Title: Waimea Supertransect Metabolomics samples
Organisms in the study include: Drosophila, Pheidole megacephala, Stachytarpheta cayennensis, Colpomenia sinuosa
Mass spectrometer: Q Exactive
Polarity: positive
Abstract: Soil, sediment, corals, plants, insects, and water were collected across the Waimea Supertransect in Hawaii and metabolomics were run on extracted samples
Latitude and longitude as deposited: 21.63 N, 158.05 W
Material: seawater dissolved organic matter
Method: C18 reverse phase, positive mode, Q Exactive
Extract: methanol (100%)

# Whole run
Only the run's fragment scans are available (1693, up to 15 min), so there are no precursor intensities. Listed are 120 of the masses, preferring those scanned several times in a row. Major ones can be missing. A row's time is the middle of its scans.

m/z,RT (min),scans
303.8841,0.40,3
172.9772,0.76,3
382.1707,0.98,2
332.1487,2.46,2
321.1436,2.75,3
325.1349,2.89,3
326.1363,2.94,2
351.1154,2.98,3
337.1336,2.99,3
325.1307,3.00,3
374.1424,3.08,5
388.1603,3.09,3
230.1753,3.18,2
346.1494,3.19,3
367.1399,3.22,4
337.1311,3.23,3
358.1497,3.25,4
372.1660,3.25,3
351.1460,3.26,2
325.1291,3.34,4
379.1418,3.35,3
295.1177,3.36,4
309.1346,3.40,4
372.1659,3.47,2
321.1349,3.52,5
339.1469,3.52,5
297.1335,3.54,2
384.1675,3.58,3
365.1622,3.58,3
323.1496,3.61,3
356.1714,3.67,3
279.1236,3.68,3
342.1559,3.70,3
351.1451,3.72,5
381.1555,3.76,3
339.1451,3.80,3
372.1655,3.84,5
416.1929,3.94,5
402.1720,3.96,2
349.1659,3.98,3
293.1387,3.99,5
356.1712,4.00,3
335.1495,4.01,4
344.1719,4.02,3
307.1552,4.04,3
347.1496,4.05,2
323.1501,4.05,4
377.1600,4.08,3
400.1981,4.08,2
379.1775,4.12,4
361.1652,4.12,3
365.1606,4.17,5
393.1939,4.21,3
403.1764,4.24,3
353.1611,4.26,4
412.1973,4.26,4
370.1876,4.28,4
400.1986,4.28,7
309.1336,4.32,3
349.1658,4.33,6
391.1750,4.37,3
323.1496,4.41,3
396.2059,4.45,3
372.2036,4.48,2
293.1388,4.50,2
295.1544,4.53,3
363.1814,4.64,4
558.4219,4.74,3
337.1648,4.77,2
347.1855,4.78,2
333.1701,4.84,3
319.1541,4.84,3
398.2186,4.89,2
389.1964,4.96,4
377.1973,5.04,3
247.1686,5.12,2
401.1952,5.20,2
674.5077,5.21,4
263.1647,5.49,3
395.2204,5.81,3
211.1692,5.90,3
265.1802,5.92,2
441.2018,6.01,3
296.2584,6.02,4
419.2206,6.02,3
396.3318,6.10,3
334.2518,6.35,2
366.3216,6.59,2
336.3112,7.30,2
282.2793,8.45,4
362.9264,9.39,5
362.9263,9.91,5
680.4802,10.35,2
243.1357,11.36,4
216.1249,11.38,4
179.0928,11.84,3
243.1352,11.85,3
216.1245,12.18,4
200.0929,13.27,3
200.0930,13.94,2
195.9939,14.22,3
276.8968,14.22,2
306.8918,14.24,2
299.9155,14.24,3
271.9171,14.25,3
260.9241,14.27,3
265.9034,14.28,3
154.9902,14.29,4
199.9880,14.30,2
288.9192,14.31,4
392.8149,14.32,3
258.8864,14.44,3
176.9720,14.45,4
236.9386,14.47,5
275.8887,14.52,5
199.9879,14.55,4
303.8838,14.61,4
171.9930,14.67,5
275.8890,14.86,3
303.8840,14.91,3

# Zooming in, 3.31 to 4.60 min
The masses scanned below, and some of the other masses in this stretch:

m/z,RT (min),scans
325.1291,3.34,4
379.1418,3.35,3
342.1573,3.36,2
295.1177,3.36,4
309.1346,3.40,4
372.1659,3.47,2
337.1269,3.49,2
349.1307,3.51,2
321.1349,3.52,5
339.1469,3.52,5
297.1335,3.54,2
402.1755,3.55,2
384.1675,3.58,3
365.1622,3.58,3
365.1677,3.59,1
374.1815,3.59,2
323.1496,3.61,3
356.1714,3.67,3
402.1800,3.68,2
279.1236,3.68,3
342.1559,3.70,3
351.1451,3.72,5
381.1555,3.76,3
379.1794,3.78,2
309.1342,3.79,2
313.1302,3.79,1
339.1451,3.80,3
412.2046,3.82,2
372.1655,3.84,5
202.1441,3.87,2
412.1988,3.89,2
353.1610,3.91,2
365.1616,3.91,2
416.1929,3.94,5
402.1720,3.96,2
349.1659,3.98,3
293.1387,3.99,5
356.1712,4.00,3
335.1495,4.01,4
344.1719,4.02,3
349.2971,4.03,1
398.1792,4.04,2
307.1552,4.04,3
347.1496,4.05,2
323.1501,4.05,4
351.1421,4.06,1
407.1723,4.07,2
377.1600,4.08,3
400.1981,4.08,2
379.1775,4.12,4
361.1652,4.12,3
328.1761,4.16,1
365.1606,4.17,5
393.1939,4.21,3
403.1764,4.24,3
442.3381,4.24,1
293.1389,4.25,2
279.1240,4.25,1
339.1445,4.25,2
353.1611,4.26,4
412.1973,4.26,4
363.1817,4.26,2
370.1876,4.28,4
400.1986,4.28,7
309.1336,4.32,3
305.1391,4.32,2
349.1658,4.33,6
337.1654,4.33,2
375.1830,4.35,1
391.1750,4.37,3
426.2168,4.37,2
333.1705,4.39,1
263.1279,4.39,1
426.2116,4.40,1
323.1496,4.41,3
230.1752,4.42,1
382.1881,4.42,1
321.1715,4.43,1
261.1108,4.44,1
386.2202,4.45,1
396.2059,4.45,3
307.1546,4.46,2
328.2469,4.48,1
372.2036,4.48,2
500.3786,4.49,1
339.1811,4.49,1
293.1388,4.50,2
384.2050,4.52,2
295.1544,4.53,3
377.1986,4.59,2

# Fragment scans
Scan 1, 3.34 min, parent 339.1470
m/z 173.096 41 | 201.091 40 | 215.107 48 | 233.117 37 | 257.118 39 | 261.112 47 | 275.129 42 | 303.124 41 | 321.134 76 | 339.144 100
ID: C17H23O7+; most likely C17H22O7 as [M+H]+. No structure assigned. (p = 0.92).
Assigned peaks:
- 339.144 C17H23O7+ (precursor)
- 321.134 C17H21O6+ (H2O lost)
- 303.124 C17H19O5+ (2 H2O lost)
- 275.129 C16H19O4+ (CH2O2 + H2O lost)
- 261.112 C15H17O4+ (C2H6O3 lost)
- 257.118 C16H17O3+
- 233.117 C14H17O3+
- 215.107 C14H15O2+
- 201.091 C13H13O2+
- 173.096 C12H13O+

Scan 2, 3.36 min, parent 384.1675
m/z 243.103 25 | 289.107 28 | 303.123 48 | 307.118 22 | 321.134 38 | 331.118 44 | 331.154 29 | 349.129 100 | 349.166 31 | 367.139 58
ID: C18H26NO8+; most likely C18H22O8 as [M+NH4]+. No structure assigned. (p = 0.95).
Assigned peaks:
- 367.139 C18H23O8+ (NH3 lost)
- 349.129 C18H21O7+ (H2O + NH3 lost)
- 331.118 C18H19O6+ (2 H2O + NH3 lost)
- 321.134 C17H21O6+ (CH5NO2 lost)
- 307.118 C16H19O6+ (C2H7NO2 lost)
- 303.123 C17H19O5+
- 289.107 C16H17O5+
- 243.103 C15H15O3+

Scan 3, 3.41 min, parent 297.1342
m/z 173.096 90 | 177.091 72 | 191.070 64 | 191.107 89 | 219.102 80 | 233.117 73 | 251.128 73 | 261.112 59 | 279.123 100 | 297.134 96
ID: C15H21O6+; most likely C15H20O6 as [M+H]+. No structure assigned. (p = 0.92).
Assigned peaks:
- 297.134 C15H21O6+ (precursor)
- 279.123 C15H19O5+ (H2O lost)
- 261.112 C15H17O4+ (2 H2O lost)
- 251.128 C14H19O4+ (CH2O2 lost)
- 233.117 C14H17O3+ (CH2O2 + H2O lost)
- 219.102 C13H15O3+ (C2H6O3 lost)
- 191.107 C12H15O2+
- 191.070 C11H11O3+
- 177.091 C11H13O2+
- 173.096 C12H13O+

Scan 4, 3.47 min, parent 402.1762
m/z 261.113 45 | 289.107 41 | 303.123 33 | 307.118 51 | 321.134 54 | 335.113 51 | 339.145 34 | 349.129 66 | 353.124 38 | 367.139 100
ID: C18H28NO9+; most likely C18H24O9 as [M+NH4]+. No structure assigned. (p = 0.96).
Assigned peaks:
- 367.139 C18H23O8+ (H2O + NH3 lost)
- 353.124 C17H21O8+
- 349.129 C18H21O7+ (2 H2O + NH3 lost)
- 339.145 C17H23O7+ (CH5NO2 lost)
- 335.113 C17H19O7+
- 321.134 C17H21O6+
- 307.118 C16H19O6+
- 303.123 C17H19O5+
- 289.107 C16H17O5+
- 261.113 C15H17O4+

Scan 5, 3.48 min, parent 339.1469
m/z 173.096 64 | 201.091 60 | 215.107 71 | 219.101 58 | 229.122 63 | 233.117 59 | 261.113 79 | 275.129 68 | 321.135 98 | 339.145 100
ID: C17H23O7+; most likely C17H22O7 as [M+H]+. No structure assigned. (p = 0.91).
Assigned peaks:
- 339.145 C17H23O7+ (precursor)
- 321.135 C17H21O6+ (H2O lost)
- 275.129 C16H19O4+ (CH2O2 + H2O lost)
- 261.113 C15H17O4+ (C2H6O3 lost)
- 233.117 C14H17O3+
- 219.101 C13H15O3+
- 215.107 C14H15O2+
- 201.091 C13H13O2+
- 173.096 C12H13O+

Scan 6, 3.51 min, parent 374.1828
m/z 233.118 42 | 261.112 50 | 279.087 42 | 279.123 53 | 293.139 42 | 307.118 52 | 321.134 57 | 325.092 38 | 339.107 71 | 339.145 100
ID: C17H28NO8+; most likely C17H24O8 as [M+NH4]+. No structure assigned. (p = 0.99).
Assigned peaks:
- 339.145 C17H23O7+ (H2O + NH3 lost)
- 321.134 C17H21O6+ (2 H2O + NH3 lost)
- 307.118 C16H19O6+
- 293.139 C16H21O5+
- 279.123 C15H19O5+
- 279.087 C14H15O6+
- 261.112 C15H17O4+
- 233.118 C14H17O3+

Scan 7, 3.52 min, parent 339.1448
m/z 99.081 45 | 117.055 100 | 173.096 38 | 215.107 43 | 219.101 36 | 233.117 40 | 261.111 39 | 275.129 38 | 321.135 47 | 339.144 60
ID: Appears at about the same time as scan 6, and the two masses fit one molecule, C17H24O8, as [M+NH4]+ there and [M+H-H2O]+ here. That would make the ion C17H23O7+.
Assigned peaks:
- 339.144 C17H23O7+ (precursor)
- 321.135 C17H21O6+ (H2O lost)
- 275.129 C16H19O4+ (CH2O2 + H2O lost)
- 233.117 C14H17O3+
- 219.101 C13H15O3+
- 215.107 C14H15O2+
- 173.096 C12H13O+
- 117.055 C5H9O3+
- 99.081 C6H11O+

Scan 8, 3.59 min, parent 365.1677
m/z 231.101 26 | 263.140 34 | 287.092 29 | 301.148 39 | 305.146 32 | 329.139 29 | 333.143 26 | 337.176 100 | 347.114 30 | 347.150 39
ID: Mass differences fit CH4O to 333.143, C2H4O2 to 305.146.

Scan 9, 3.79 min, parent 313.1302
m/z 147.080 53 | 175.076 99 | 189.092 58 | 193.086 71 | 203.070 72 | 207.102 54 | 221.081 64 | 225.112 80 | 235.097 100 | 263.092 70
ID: C15H21O7+; most likely C15H20O7 as [M+H]+. No structure assigned. (p = 0.86).
Assigned peaks:
- 263.092 C14H15O5+
- 235.097 C13H15O4+ (C2H6O3 lost)
- 221.081 C12H13O4+ (C3H8O3 lost)
- 207.102 C12H15O3+
- 203.070 C12H11O3+
- 193.086 C11H13O3+
- 189.092 C12H13O2+
- 175.076 C11H11O2+
- 147.080 C10H11O+

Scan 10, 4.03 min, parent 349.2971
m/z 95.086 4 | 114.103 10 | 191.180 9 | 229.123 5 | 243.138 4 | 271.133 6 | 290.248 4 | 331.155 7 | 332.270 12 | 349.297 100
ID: Tentative formulas, best first: C20H37N4O+, score 0.64. Top candidate: [M+H]+ of C20H36N4O. Under C20H37N4O+: assigned ions: 332.270 C20H34N3O+, 290.248 C19H32NO+, 191.180 C14H23+, 114.103 C5H12N3+, 95.086 C7H11+. Mass differences fit NH3 to 332.270.

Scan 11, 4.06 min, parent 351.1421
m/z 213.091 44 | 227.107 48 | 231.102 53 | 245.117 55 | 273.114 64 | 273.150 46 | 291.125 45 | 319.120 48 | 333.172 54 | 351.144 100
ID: C18H23O7+; most likely C18H22O7 as [M+H]+. No structure assigned. (p = 0.86).
Assigned peaks:
- 351.144 C18H23O7+ (precursor)
- 319.120 C17H19O6+ (CH4O lost)
- 291.125 C16H19O5+ (C2H4O2 lost)
- 273.150 C17H21O3+ (CH2O4 lost)
- 273.114 C16H17O4+ (C2H6O3 lost)
- 245.117 C15H17O3+
- 231.102 C14H15O3+
- 227.107 C15H15O2+
- 213.091 C14H13O2+

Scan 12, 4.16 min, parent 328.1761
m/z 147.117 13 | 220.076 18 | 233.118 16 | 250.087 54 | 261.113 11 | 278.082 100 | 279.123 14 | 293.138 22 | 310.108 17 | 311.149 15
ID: Ion formula probably C16H26NO6+. Some main peaks are unassigned, so the spectrum may be mixed.

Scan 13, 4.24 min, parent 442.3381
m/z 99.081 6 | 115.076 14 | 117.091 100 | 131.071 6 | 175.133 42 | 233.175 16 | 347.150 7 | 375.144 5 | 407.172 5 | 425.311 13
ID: [M+NH4]+ of C21H44O8; best candidate, uncertain: PPG (7), CC(O)COC(C)COC(C)COC(C)COC(C)COC(C)COC(C)CO. (p = 0.65).
Assigned peaks:
- 425.311 C21H45O8+ (NH3 lost)
- 233.175 C12H25O4+
- 175.133 C9H19O3+
- 131.071 C6H11O3+
- 117.091 C6H13O2+
- 115.076 C6H11O2+
- 99.081 C6H11O+
Chance of each structure for C21H44O8 [M+NH4]+:
- PPG (7), CC(O)COC(C)COC(C)COC(C)COC(C)COC(C)COC(C)CO, p=0.65
- CC(O)COCC(C)OCC(C)OCC(C)OCC(C)OCC(C)OCC(C)O, p=0.04
- not listed, p=0.31

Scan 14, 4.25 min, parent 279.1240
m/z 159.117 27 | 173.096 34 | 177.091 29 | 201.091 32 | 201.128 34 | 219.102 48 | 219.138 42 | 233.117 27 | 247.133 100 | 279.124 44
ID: Ion formula C15H19O5+; adduct and structure open. (p = 1.00).
Assigned peaks:
- 279.124 C15H19O5+ (precursor)
- 233.117 C14H17O3+ (CH2O2 lost)
- 219.102 C13H15O3+ (C2H4O2 lost)
- 201.128 C14H17O+ (CH2O4 lost)
- 201.091 C13H13O2+ (C2H6O3 lost)
- 177.091 C11H13O2+
- 173.096 C12H13O+
- 159.117 C12H15+

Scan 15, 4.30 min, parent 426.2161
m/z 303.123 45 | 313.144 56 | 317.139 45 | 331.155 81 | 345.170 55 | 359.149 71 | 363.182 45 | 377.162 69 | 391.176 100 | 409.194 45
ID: C21H32NO8+; most likely C21H28O8 as [M+NH4]+. No structure assigned. (p = 0.95).
Assigned peaks:
- 391.176 C21H27O7+ (H2O + NH3 lost)
- 377.162 C20H25O7+
- 363.182 C20H27O6+ (CH5NO2 lost)
- 359.149 C20H23O6+
- 345.170 C20H25O5+
- 331.155 C19H23O5+
- 317.139 C18H21O5+
- 313.144 C19H21O4+

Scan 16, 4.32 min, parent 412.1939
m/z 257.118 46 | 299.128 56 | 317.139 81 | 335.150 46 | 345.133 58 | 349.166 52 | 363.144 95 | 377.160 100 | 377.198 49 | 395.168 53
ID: C20H30NO8+; most likely C20H26O8 as [M+NH4]+. No structure assigned. (p = 0.98).
Assigned peaks:
- 377.160 C20H25O7+ (H2O + NH3 lost)
- 363.144 C19H23O7+
- 349.166 C19H25O6+ (CH5NO2 lost)
- 345.133 C19H21O6+
- 335.150 C18H23O6+ (C2H7NO2 lost)
- 317.139 C18H21O5+
- 299.128 C18H19O4+

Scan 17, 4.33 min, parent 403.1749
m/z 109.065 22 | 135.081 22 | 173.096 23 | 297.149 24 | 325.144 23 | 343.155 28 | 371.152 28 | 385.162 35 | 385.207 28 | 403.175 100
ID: Ion formula C22H27O7+; adduct and structure open. (p = 0.97).
Assigned peaks:
- 403.175 C22H27O7+ (precursor)
- 371.152 C21H23O6+ (CH4O lost)
- 343.155 C20H23O5+ (C2H4O2 lost)
- 325.144 C20H21O4+ (C2H6O3 lost)
- 297.149 C19H21O3+
- 173.096 C12H13O+
- 135.081 C9H11O+
- 109.065 C7H9O+

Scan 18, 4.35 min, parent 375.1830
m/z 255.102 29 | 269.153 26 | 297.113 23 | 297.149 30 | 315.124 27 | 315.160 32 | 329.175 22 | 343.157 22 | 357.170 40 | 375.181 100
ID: Ion formula C21H27O6+; adduct and structure open. (p = 1.00).
Assigned peaks:
- 375.181 C21H27O6+ (precursor)
- 357.170 C21H25O5+ (H2O lost)
- 343.157 C20H23O5+ (CH4O lost)
- 329.175 C20H25O4+ (CH2O2 lost)
- 315.160 C19H23O4+ (C2H4O2 lost)
- 315.124 C18H19O5+ (C3H8O lost)
- 297.149 C19H21O3+ (C2H6O3 lost)
- 297.113 C18H17O4+
- 255.102 C16H15O3+

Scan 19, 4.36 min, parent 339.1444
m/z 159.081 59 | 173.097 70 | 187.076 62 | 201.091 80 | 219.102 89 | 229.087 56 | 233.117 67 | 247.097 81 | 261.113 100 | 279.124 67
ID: C17H23O7+; most likely C17H22O7 as [M+H]+. No structure assigned. (p = 0.94).
Assigned peaks:
- 279.124 C15H19O5+ (C2H4O2 lost)
- 261.113 C15H17O4+ (C2H6O3 lost)
- 247.097 C14H15O4+ (C3H8O3 lost)
- 233.117 C14H17O3+
- 229.087 C14H13O3+
- 219.102 C13H15O3+
- 201.091 C13H13O2+
- 187.076 C12H11O2+
- 173.097 C12H13O+
- 159.081 C11H11O+

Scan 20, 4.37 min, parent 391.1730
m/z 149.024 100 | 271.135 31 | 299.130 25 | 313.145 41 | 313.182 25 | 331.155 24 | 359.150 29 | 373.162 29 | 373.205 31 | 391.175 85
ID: Ion formula probably C21H27O7+. A better scan would help confirm this. (p = 0.66).
Assigned peaks:
- 391.175 C21H27O7+ (precursor)
- 359.150 C20H23O6+ (CH4O lost)
- 331.155 C19H23O5+ (C2H4O2 lost)
- 313.182 C20H25O3+ (CH2O4 lost)
- 313.145 C19H21O4+ (C2H6O3 lost)
- 299.130 C18H19O4+ (C3H8O3 lost)
- 271.135 C17H19O3+
- 149.024 C8H5O3+

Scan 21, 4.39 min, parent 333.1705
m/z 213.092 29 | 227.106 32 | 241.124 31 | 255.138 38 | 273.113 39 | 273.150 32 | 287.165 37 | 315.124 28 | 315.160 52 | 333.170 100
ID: Ion formula C19H25O5+; adduct and structure open. (p = 1.00).
Assigned peaks:
- 333.170 C19H25O5+ (precursor)
- 315.160 C19H23O4+ (H2O lost)
- 287.165 C18H23O3+ (CH2O2 lost)
- 273.150 C17H21O3+ (C2H4O2 lost)
- 273.113 C16H17O4+ (C3H8O lost)
- 255.138 C17H19O2+ (C2H6O3 lost)
- 241.124 C16H17O2+ (C3H8O3 lost)
- 227.106 C15H15O2+
- 213.092 C14H13O2+

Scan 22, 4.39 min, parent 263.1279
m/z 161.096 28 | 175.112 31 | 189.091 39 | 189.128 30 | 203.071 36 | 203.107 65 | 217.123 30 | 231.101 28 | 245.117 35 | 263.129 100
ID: Ion formula C15H19O4+; adduct and structure open. (p = 1.00).
Assigned peaks:
- 263.129 C15H19O4+ (precursor)
- 245.117 C15H17O3+ (H2O lost)
- 231.101 C14H15O3+ (CH4O lost)
- 217.123 C14H17O2+ (CH2O2 lost)
- 203.107 C13H15O2+ (C2H4O2 lost)
- 203.071 C12H11O3+ (C3H8O lost)
- 189.128 C13H17O+ (C2H2O3 lost)
- 189.091 C12H13O2+ (C3H6O2 lost)
- 175.112 C12H15O+ (C3H4O3 lost)
- 161.096 C11H13O+

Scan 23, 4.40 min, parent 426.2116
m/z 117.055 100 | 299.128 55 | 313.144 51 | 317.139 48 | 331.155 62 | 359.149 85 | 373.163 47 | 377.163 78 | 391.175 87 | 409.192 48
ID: C21H32NO8+; most likely C21H28O8 as [M+NH4]+. No structure assigned. (p = 0.97).
Assigned peaks:
- 391.175 C21H27O7+ (H2O + NH3 lost)
- 377.163 C20H25O7+
- 359.149 C20H23O6+
- 331.155 C19H23O5+
- 317.139 C18H21O5+
- 313.144 C19H21O4+
- 299.128 C18H19O4+
- 117.055 C5H9O3+

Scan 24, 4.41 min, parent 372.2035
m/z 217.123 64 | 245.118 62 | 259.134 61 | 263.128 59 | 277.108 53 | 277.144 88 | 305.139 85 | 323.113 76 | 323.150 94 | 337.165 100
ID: C18H30NO7+; most likely C18H26O7 as [M+NH4]+. No structure assigned. (p = 1.00).
Assigned peaks:
- 337.165 C18H25O6+ (H2O + NH3 lost)
- 323.150 C17H23O6+
- 305.139 C17H21O5+
- 277.144 C16H21O4+
- 277.108 C15H17O5+
- 263.128 C15H19O4+
- 259.134 C16H19O3+
- 245.118 C15H17O3+

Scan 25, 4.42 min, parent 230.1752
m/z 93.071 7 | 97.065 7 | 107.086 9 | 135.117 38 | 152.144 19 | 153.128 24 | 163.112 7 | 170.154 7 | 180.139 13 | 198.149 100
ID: C12H24NO3+; most likely C12H23NO3 as [M+H]+. No structure assigned. (p = 1.00). Likely class: Fatty Acyls.
Assigned peaks:
- 198.149 C11H20NO2+ (CH4O lost)
- 180.139 C11H18NO+
- 170.154 C10H20NO+ (C2H4O2 lost)
- 163.112 C11H15O+
- 153.128 C10H17O+ (C2H7NO2 lost)
- 152.144 C10H18N+ (C2H6O3 lost)
- 135.117 C10H15+
- 107.086 C8H11+
- 97.065 C6H9O+
- 93.071 C7H9+

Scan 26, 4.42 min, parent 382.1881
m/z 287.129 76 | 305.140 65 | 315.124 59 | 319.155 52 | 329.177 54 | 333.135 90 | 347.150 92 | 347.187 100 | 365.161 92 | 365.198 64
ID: C19H28NO7+; most likely C19H24O7 as [M+NH4]+. No structure assigned. (p = 0.92).
Assigned peaks:
- 365.161 C19H25O7+ (NH3 lost)
- 347.150 C19H23O6+ (H2O + NH3 lost)
- 333.135 C18H21O6+
- 319.155 C18H23O5+ (CH5NO2 lost)
- 315.124 C18H19O5+
- 305.140 C17H21O5+ (C2H7NO2 lost)
- 287.129 C17H19O4+

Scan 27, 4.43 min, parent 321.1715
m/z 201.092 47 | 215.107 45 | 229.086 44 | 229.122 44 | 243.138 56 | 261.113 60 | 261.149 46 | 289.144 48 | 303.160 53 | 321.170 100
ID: C18H25O5+; most likely C18H24O5 as [M+H]+. No structure assigned. A better scan would help confirm this. (p = 0.76).
Assigned peaks:
- 321.170 C18H25O5+ (precursor)
- 303.160 C18H23O4+ (H2O lost)
- 289.144 C17H21O4+ (CH4O lost)
- 261.149 C16H21O3+ (C2H4O2 lost)
- 261.113 C15H17O4+ (C3H8O lost)
- 243.138 C16H19O2+ (C2H6O3 lost)
- 229.122 C15H17O2+ (C3H8O3 lost)
- 215.107 C14H15O2+
- 201.092 C13H13O2+

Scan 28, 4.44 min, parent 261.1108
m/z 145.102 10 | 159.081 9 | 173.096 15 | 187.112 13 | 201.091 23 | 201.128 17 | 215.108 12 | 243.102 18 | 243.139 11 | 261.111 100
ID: Ion formula probably C13H18NaO4+. (p = 0.60).
Assigned peaks:
- 261.111 C13H18NaO4+ (precursor)
- 243.102 C13H16NaO3+ (H2O lost)
- 201.091 C13H13O2+
- 187.112 C13H15O+
- 173.096 C12H13O+
- 159.081 C11H11O+
- 145.102 C11H13+

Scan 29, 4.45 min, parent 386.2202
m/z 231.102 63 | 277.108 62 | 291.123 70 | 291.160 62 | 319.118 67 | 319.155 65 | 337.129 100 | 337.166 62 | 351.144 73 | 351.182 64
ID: C19H32NO7+; most likely C19H28O7 as [M+NH4]+. No structure assigned. (p = 0.96).
Assigned peaks:
- 351.182 C19H27O6+ (H2O + NH3 lost)
- 337.166 C18H25O6+
- 319.155 C18H23O5+
- 291.160 C17H23O4+
- 291.123 C16H19O5+

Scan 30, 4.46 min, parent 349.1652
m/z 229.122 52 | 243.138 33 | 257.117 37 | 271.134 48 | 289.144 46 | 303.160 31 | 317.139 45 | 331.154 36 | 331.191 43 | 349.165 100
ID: Ion formula C19H25O6+; adduct and structure open. (p = 1.00).
Assigned peaks:
- 349.165 C19H25O6+ (precursor)
- 331.154 C19H23O5+ (H2O lost)
- 317.139 C18H21O5+ (CH4O lost)
- 303.160 C18H23O4+ (CH2O2 lost)
- 289.144 C17H21O4+ (C2H4O2 lost)
- 271.134 C17H19O3+ (C2H6O3 lost)
- 257.117 C16H17O3+ (C3H8O3 lost)
- 243.138 C16H19O2+
- 229.122 C15H17O2+

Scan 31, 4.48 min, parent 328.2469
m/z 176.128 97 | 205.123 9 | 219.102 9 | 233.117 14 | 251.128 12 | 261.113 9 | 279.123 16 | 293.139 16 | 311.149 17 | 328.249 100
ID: Ion formula probably C18H34NO4+. A better scan would help confirm this. (p = 0.85).
Assigned peaks:
- 328.249 C18H34NO4+ (precursor)
- 176.128 C8H18NO3+

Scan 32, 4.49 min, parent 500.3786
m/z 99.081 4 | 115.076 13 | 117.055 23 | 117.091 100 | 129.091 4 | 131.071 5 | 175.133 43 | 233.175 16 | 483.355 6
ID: [M+NH4]+ of C24H50O9; best candidate, uncertain: PPG (8), CC(O)COC(C)COC(C)COC(C)COC(C)COC(C)COC(C)COC(C)CO. (p = 0.63). Likely class: Organooxygen compounds.
Assigned peaks:
- 483.355 C24H51O9+ (NH3 lost)
- 233.175 C12H25O4+
- 175.133 C9H19O3+
- 131.071 C6H11O3+
- 129.091 C7H13O2+
- 117.091 C6H13O2+
- 117.055 C5H9O3+
- 115.076 C6H11O2+
- 99.081 C6H11O+
Chance of each structure for C24H50O9 [M+NH4]+:
- PPG (8), CC(O)COC(C)COC(C)COC(C)COC(C)COC(C)COC(C)COC(C)CO, p=0.63
- OCCCOCCCOCCCOCCCOCCCOCCCOCCCOCCCO, p=0.05
- CC(O)COC(C)COC(C)COC(C)COCC(C)OCC(C)OCC(C)OCC(C)O, p=0.04
- not listed, p=0.28

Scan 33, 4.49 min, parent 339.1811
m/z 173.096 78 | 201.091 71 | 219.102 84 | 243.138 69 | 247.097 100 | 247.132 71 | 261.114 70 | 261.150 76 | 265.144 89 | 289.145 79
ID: Likely calcium adduct ion: CaC15H32O4Na+. (p = 0.56)

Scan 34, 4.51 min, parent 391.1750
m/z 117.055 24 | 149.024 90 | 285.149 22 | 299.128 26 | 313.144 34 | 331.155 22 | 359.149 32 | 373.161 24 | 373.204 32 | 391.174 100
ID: Elutes with scan 23, and the two masses fit one molecule, C21H28O8, as [M+NH4]+ there and [M+H-H2O]+ here. Going by this scan only: [M+H]+ of C21H26O7; best candidate, uncertain: Salvinorin B, COC(=O)C1CC(O)C(=O)C2C1(C)CCC1C(=O)OC(c3ccoc3)CC12C. (p = 0.65).
Assigned peaks:
- 391.174 C21H27O7+ (precursor)
- 359.149 C20H23O6+ (CH4O lost)
- 331.155 C19H23O5+ (C2H4O2 lost)
- 313.144 C19H21O4+ (C2H6O3 lost)
- 299.128 C18H19O4+ (C3H8O3 lost)
- 285.149 C18H21O3+
- 149.024 C8H5O3+
- 117.055 C5H9O3+
Chance of each structure for C21H26O7 [M+H]+:
- Salvinorin B, COC(=O)C1CC(O)C(=O)C2C1(C)CCC1C(=O)OC(c3ccoc3)CC12C, p=0.65
- COC1=CC(O)C2CC3OC(=O)CC4C(C)=C(OC)C(=O)C(C2(C)C1=O)C34C, p=0.06
- C=C1CC23CC1(O)CCC2C12C=COC(O1)C(C)(C(=O)OC)C2C3C(=O)OC, p=0.05
- not listed, p=0.24

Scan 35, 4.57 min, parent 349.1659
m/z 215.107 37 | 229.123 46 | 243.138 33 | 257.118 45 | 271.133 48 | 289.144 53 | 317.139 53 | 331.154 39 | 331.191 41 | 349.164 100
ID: Ion formula C19H25O6+; adduct and structure open. (p = 1.00).
Assigned peaks:
- 349.164 C19H25O6+ (precursor)
- 331.154 C19H23O5+ (H2O lost)
- 317.139 C18H21O5+ (CH4O lost)
- 289.144 C17H21O4+ (C2H4O2 lost)
- 271.133 C17H19O3+ (C2H6O3 lost)
- 257.118 C16H17O3+ (C3H8O3 lost)
- 243.138 C16H19O2+
- 229.123 C15H17O2+
- 215.107 C14H15O2+

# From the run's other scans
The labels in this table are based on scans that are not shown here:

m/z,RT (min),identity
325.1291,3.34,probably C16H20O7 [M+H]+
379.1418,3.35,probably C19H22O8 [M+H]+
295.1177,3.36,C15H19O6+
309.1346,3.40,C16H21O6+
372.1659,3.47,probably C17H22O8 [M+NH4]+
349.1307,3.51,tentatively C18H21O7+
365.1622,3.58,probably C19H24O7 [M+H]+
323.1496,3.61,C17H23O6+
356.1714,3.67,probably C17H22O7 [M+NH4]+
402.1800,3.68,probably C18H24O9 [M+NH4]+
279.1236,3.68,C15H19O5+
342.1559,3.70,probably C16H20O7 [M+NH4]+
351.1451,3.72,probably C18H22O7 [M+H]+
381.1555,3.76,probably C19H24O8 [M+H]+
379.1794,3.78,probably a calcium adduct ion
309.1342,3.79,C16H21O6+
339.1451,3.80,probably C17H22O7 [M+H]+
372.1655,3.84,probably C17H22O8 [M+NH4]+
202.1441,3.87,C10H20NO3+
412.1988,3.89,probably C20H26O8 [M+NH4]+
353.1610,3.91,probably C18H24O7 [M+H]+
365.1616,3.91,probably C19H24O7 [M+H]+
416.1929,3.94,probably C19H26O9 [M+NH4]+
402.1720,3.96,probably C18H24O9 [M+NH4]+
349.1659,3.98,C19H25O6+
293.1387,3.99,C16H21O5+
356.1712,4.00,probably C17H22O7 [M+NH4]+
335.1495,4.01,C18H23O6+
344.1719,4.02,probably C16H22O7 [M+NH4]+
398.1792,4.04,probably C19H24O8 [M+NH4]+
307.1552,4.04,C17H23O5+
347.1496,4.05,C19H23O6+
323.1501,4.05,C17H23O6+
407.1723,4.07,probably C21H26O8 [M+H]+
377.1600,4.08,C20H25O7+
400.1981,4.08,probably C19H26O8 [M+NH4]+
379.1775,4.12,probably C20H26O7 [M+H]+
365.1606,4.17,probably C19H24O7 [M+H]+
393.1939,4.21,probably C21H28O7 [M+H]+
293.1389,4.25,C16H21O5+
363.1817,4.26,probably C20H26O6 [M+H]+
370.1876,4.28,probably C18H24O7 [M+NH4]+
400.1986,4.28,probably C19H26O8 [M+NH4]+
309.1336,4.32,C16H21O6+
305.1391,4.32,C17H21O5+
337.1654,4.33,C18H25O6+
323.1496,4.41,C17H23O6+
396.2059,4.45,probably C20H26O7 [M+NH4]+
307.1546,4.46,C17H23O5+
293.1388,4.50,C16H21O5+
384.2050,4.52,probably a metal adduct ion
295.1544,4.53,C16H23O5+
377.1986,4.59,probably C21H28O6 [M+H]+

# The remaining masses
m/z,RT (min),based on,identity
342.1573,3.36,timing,probably [M+NH4]+ of the molecule that gives 325.1291 (C16H20O7)
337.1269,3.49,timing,probably [M+H-H2O]+ of the molecule that gives 372.1659 (C17H22O8)
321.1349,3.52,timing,probably [M+H-H2O]+ of the molecule that gives 339.1469 (C17H22O7)
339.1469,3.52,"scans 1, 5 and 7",probably C17H22O7 [M+H]+
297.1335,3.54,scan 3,probably C15H20O6 [M+H]+
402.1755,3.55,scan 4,probably C18H24O9 [M+NH4]+
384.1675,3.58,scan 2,probably C18H22O8 [M+NH4]+
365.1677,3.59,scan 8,unknown
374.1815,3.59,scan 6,probably C17H24O8 [M+NH4]+
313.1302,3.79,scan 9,probably C15H20O7 [M+H]+
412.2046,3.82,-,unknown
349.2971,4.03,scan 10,unknown
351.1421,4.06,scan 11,probably C18H22O7 [M+H]+
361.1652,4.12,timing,probably [M+H-H2O]+ of the molecule that gives 379.1775 (C20H26O7)
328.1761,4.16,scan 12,tentatively C16H26NO6+ (the spectrum may be mixed)
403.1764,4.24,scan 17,C22H27O7+
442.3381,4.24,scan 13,"tentatively PPG (7), C21H44O8 [M+NH4]+, usually a lab contaminant"
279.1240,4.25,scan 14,C15H19O5+
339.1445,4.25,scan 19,probably C17H22O7 [M+H]+
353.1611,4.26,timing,probably [M+H]+ of the molecule that gives 370.1876 (C18H24O7)
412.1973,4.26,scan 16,probably C20H26O8 [M+NH4]+
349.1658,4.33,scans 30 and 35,C19H25O6+
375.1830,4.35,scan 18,C21H27O6+
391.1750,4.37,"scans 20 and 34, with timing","tentatively Salvinorin B, C21H26O7 [M+H]+, though it may just be [M+Na]+ of the molecule that gives 386.2202 (C19H28O7)"
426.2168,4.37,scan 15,probably C21H28O8 [M+NH4]+
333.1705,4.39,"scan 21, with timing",probably [M+H-2H2O]+ of the molecule that gives 386.2202 (C19H28O7)
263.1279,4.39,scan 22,C15H19O4+
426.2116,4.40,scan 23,probably C21H28O8 [M+NH4]+
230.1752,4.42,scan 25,probably C12H23NO3 [M+H]+
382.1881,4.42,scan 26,probably C19H24O7 [M+NH4]+
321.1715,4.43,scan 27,probably C18H24O5 [M+H]+
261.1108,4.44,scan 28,tentatively C13H18NaO4+
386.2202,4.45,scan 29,probably C19H28O7 [M+NH4]+
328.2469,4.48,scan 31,tentatively C18H34NO4+
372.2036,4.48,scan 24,probably C18H26O7 [M+NH4]+
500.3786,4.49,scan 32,"tentatively PPG (8), C24H50O9 [M+NH4]+, usually a lab contaminant"
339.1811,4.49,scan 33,probably a calcium adduct ion

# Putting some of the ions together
- At 3.34 min, 2 masses probably come from one molecule, C16H20O7: 325.1291 [M+H]+ and 342.1573 [M+NH4]+.
- At 3.47 min, 2 masses probably come from one molecule, C17H22O8: 372.1659 [M+NH4]+ and 337.1269 [M+H-H2O]+.
- At 3.52 min, 2 masses probably come from one molecule, C17H22O7: 339.1469 [M+H]+ and 321.1349 [M+H-H2O]+.
- At 4.12 min, 2 masses probably come from one molecule, C20H26O7: 379.1775 [M+H]+ and 361.1652 [M+H-H2O]+.
- At 4.28 min, 2 masses probably come from one molecule, C18H24O7: 370.1876 [M+NH4]+ and 353.1611 [M+H]+.
- At 4.45 min, 2 masses probably come from one molecule, C19H28O7: 386.2202 [M+NH4]+ and 333.1705 [M+H-2H2O]+.